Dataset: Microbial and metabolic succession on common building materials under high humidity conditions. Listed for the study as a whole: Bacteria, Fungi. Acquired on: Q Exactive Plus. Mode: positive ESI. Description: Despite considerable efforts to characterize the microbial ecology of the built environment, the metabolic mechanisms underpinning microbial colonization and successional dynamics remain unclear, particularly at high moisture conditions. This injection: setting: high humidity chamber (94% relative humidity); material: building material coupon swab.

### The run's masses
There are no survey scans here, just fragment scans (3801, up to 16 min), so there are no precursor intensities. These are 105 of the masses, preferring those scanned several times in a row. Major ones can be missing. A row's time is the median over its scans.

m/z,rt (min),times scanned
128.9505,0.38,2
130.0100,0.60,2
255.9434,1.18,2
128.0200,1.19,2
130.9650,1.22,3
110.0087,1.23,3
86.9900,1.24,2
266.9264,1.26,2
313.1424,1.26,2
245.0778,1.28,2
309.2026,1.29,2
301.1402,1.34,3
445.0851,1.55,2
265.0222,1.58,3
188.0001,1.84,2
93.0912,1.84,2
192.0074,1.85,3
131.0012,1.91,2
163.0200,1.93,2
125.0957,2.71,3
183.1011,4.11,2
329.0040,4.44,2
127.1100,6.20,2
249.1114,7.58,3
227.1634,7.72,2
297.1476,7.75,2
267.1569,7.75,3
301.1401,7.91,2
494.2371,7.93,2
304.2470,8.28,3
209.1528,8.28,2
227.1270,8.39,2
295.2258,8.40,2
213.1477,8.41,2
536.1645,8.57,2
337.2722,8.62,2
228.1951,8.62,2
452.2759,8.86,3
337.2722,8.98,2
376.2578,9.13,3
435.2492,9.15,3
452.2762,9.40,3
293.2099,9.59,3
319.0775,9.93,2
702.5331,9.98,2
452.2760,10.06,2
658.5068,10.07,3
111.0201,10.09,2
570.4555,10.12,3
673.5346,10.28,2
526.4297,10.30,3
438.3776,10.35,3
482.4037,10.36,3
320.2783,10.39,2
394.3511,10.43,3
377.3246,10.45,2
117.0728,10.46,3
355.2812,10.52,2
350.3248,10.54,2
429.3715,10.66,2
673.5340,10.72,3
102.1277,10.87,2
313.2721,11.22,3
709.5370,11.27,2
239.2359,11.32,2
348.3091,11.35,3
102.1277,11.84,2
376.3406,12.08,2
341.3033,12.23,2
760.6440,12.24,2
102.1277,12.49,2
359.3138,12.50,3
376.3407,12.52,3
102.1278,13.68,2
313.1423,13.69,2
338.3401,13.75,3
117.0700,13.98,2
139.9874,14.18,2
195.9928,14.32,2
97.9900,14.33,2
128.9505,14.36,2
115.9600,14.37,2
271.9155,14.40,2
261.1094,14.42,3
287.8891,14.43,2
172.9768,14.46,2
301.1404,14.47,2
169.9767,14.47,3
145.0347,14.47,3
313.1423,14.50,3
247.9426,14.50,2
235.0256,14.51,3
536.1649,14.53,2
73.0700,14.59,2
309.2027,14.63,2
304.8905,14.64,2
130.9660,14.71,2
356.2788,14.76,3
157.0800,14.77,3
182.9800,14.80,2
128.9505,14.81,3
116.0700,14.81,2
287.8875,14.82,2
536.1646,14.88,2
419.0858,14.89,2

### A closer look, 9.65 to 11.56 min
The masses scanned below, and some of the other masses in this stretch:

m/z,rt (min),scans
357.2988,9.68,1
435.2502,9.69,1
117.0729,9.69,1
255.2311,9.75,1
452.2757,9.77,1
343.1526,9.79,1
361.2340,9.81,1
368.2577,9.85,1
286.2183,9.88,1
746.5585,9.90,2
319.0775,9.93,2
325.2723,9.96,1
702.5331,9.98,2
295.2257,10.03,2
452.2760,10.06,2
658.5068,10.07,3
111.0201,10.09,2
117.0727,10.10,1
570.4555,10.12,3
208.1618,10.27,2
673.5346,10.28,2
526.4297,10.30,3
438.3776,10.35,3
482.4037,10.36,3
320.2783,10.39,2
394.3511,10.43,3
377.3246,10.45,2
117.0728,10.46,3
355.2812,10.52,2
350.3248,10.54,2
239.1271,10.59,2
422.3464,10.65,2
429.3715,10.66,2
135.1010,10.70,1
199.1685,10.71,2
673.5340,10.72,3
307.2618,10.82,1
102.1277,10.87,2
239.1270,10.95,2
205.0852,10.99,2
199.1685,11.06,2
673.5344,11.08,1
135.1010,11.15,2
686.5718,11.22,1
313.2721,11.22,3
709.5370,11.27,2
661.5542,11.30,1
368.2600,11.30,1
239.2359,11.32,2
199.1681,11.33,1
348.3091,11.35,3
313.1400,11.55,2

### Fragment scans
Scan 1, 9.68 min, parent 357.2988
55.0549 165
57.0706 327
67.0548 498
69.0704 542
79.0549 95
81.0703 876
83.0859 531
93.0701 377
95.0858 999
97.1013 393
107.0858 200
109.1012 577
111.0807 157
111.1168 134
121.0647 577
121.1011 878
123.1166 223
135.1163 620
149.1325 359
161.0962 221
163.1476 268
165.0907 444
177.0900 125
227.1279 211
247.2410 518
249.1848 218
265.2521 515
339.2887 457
[M+H]+ of MG 18:1, C21H40O4. Estimated probability 0.94.

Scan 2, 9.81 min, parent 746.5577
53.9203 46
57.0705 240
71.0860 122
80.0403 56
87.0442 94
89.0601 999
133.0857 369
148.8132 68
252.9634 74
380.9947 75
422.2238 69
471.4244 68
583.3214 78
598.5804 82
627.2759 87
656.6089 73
Ion C37H80NO13+, likely [M+NH4]+ of C37H76O13; structure open. Estimated probability 0.82. Class: Organooxygen compounds.
Ranked candidates for C37H76O13 [M+NH4]+:
  CCCCCCCCCCCCCOCCOCCOCCOCCOCCOCCOCCOCCOCCOCCOCCOCCO (0.46)
  CC(C)CCCCCCCCCCOCCOCCOCCOCCOCCOCCOCCOCCOCCOCCOCCOCCO (0.04)
  something else (0.50)

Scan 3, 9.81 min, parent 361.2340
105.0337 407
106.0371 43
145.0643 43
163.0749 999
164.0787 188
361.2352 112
Best ion formula, uncertain: C20H34NaO4+. Estimated probability 0.73.

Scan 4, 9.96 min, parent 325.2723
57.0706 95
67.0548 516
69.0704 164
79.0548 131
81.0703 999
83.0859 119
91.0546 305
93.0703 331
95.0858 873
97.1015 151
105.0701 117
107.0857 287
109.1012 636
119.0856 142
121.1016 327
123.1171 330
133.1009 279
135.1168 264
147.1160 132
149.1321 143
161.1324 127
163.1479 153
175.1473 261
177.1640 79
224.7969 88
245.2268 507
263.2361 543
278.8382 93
Probably FA 18:2 ester of ethylene glycol, C20H36O3, as [M+H]+. Estimated probability 0.76.

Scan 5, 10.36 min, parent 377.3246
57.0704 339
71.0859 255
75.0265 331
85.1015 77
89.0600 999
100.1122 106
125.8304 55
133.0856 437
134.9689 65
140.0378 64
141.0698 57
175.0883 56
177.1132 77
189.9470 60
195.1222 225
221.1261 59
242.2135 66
Tentatively 2-[2-[2-(2-tridecoxyethoxy)ethoxy]ethoxy]ethanol, CCCCCCCCCCCCCOCCOCCOCCOCCO or a related isomer (C21H44O5, [M+H]+). Estimated probability 0.55. Class: Organooxygen compounds.

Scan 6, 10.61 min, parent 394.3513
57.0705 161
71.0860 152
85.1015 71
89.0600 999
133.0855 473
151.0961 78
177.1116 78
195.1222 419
This mass peaks at the same time as that of scan 5, and the two masses fit one molecule, C21H44O5, as [M+H]+ there and [M+NH4]+ here. So this ion is probably C21H48NO5+.

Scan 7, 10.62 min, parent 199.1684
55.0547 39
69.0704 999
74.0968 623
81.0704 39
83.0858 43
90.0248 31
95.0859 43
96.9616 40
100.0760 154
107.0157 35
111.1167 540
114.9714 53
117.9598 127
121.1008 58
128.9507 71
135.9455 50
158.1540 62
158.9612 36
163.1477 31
Ion C12H23O2+, likely [M+H]+ of C12H22O2; structure open. Estimated probability 0.95.

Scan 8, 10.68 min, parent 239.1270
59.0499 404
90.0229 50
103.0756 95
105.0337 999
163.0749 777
Ion C13H19O4+, likely [M+H]+ of C13H18O4; structure open. Estimated probability 0.99.
Ranked candidates for C13H18O4 [M+H]+:
  2-[2-(2-methoxyethoxy)ethoxy]-1-phenylethanone, COCCOCCOCC(=O)c1ccccc1 (0.14)
  1-(2-hydroxypropoxy)propan-2-yl benzoate, CC(O)COCC(C)OC(=O)c1ccccc1 (0.09)
  something else (0.77)

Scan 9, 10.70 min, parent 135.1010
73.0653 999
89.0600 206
Composition C6H15O3+; not identified further. Estimated probability 1.00. Class: Organooxygen compounds.

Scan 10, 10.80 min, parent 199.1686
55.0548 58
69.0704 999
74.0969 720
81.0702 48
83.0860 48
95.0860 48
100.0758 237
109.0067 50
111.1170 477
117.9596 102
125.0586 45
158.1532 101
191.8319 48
Ion C12H23O2+, likely [M+H]+ of C12H22O2; structure open. Estimated probability 0.97.

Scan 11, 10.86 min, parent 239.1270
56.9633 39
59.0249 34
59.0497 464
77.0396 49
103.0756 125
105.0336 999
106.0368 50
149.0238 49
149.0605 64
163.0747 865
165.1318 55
Ion C13H19O4+, likely [M+H]+ of C13H18O4; structure open. Estimated probability 0.98.
Ranked candidates for C13H18O4 [M+H]+:
  2-[2-(2-methoxyethoxy)ethoxy]-1-phenylethanone, COCCOCCOCC(=O)c1ccccc1 (0.14)
  1-(2-hydroxypropoxy)propan-2-yl benzoate, CC(O)COCC(C)OC(=O)c1ccccc1 (0.09)
  something else (0.77)

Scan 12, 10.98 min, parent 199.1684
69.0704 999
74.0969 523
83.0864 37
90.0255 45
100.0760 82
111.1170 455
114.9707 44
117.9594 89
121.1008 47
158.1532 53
Ion C12H23O2+, likely [M+H]+ of C12H22O2; structure open. Estimated probability 0.97.

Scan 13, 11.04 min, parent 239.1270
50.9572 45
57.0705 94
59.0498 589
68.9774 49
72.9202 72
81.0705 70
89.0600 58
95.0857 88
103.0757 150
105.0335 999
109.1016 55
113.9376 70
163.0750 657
Ion C13H19O4+, likely [M+H]+ of C13H18O4; structure open. Estimated probability 0.97.
Ranked candidates for C13H18O4 [M+H]+:
  2-[2-(2-methoxyethoxy)ethoxy]-1-phenylethanone, COCCOCCOCC(=O)c1ccccc1 (0.14)
  1-(2-hydroxypropoxy)propan-2-yl benzoate, CC(O)COCC(C)OC(=O)c1ccccc1 (0.09)
  something else (0.77)

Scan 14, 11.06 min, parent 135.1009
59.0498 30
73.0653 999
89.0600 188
Composition C6H15O3+; not identified further. Estimated probability 1.00. Class: Organooxygen compounds.

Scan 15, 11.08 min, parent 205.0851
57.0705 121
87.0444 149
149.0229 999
Composition C12H13O3+; not identified further. Estimated probability 1.00.

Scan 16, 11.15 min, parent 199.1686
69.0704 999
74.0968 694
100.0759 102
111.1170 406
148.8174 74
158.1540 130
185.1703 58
Ion C12H23O2+, likely [M+H]+ of C12H22O2; structure open. Estimated probability 0.97.

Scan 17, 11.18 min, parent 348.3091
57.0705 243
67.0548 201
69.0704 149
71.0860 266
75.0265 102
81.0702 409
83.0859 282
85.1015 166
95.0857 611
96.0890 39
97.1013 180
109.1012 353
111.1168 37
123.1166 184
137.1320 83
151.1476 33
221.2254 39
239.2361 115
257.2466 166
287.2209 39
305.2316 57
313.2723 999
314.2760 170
C19H38O4, [M+NH4]+: MG 16:0 or an isomer (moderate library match). Class: monoacylglycerol.

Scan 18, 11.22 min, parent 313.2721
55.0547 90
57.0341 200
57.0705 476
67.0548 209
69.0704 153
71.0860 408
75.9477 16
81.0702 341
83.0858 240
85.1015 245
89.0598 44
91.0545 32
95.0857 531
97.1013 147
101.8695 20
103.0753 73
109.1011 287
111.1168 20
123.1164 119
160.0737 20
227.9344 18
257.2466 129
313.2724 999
Composition C19H37O3+; not identified further. Estimated probability 1.00. Class: Glycerolipids.

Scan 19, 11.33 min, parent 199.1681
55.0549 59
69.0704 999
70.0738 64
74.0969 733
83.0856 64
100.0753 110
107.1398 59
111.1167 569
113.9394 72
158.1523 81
Ion C12H23O2+, likely [M+H]+ of C12H22O2; structure open. Estimated probability 0.97.

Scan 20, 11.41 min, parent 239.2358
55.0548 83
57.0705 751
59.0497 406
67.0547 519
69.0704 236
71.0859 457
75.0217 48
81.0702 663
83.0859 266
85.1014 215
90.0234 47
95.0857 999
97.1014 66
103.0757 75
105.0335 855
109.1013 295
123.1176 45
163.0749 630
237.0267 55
Composition C16H31O+; not identified further. Estimated probability 1.00. Class: Fatty Acyls.

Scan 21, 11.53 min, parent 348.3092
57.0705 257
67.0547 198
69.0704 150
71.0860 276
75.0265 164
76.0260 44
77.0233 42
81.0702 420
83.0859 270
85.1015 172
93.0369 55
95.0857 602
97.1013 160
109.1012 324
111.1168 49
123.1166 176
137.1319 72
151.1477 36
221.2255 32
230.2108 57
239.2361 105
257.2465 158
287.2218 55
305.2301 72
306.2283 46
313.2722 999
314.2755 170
Tentative: MG 16:0 (C19H38O4, [M+NH4]+). Compound class: monoacylglycerol.

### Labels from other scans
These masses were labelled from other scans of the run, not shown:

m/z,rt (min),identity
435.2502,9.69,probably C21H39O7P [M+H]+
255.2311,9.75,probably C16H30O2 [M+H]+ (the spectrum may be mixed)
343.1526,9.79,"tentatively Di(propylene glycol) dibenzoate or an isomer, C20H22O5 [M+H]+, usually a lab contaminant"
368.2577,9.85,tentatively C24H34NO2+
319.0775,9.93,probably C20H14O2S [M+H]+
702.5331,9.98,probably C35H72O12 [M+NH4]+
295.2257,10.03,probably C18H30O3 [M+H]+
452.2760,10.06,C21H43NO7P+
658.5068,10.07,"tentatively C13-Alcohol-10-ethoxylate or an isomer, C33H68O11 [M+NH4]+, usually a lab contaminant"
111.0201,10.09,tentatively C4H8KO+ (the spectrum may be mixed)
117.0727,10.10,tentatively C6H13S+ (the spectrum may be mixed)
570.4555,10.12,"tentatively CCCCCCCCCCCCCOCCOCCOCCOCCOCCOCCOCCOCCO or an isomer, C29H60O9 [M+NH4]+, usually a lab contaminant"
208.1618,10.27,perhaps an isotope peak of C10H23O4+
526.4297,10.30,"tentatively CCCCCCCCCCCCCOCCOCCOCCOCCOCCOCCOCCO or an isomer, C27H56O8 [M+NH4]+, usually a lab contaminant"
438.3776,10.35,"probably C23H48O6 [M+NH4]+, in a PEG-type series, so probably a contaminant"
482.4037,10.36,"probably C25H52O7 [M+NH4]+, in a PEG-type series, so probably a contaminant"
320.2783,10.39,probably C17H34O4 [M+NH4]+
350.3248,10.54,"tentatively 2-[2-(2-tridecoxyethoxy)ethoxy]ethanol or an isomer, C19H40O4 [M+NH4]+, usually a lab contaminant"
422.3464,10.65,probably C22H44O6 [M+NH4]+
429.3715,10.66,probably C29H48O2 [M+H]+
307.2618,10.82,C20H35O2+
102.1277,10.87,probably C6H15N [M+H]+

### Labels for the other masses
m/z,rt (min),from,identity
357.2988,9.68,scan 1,"MG 18:1, C21H40O4 [M+H]+"
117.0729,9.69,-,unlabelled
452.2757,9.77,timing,probably [M+NH4]+ of the molecule that gives 435.2502 (C21H39O7P)
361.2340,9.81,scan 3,tentatively C20H34NaO4+
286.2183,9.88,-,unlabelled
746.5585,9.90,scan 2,probably C37H76O13 [M+NH4]+
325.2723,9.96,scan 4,"likely FA 18:2 ester of ethylene glycol, C20H36O3 [M+H]+"
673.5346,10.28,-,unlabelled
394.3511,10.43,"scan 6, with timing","probably [M+NH4]+ of the molecule that gives 377.3246 (C21H44O5), usually a lab contaminant"
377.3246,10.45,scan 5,"tentatively 2-[2-[2-(2-tridecoxyethoxy)ethoxy]ethoxy]ethanol or an isomer, C21H44O5 [M+H]+, usually a lab contaminant"
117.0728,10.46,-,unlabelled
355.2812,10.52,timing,"probably [M+Na]+ of the molecule that gives 350.3248 (tentatively 2-[2-(2-tridecoxyethoxy)ethoxy]ethanol or an isomer), usually a lab contaminant"
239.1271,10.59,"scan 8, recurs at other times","probably C13H18O4 [M+H]+ (perhaps background, or a peak's tail)"
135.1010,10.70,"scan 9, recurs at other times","C6H15O3+ (perhaps background, or a peak's tail)"
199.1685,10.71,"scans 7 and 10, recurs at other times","probably C12H22O2 [M+H]+ (perhaps background, or a peak's tail)"
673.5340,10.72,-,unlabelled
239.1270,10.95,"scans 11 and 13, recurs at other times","probably C13H18O4 [M+H]+ (perhaps background, or a peak's tail)"
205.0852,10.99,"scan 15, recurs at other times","C12H13O3+ (perhaps background, or a peak's tail)"
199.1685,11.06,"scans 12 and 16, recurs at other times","probably C12H22O2 [M+H]+ (perhaps background, or a peak's tail)"
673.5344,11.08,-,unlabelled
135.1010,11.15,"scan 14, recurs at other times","C6H15O3+ (perhaps background, or a peak's tail)"
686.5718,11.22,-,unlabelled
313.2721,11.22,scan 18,C19H37O3+
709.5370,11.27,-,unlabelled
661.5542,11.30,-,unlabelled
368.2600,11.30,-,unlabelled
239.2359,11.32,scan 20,C16H31O+
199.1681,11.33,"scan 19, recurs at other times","probably C12H22O2 [M+H]+ (perhaps background, or a peak's tail)"
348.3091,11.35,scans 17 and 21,"tentatively MG 16:0 or an isomer, C19H38O4 [M+NH4]+"
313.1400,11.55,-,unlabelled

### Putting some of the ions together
- At 9.69 min, 2 masses probably come from one molecule, C21H39O7P: 435.2502 [M+H]+ and 452.2757 [M+NH4]+.
- At 10.45 min, 2 masses probably come from one molecule, tentatively 2-[2-[2-(2-tridecoxyethoxy)ethoxy]ethoxy]ethanol or an isomer (C21H44O5), usually a lab contaminant: 377.3246 [M+H]+ and 394.3511 [M+NH4]+.
- At 10.54 min, 2 masses probably come from one molecule, tentatively 2-[2-(2-tridecoxyethoxy)ethoxy]ethanol or an isomer (C19H40O4), usually a lab contaminant: 350.3248 [M+NH4]+ and 355.2812 [M+Na]+.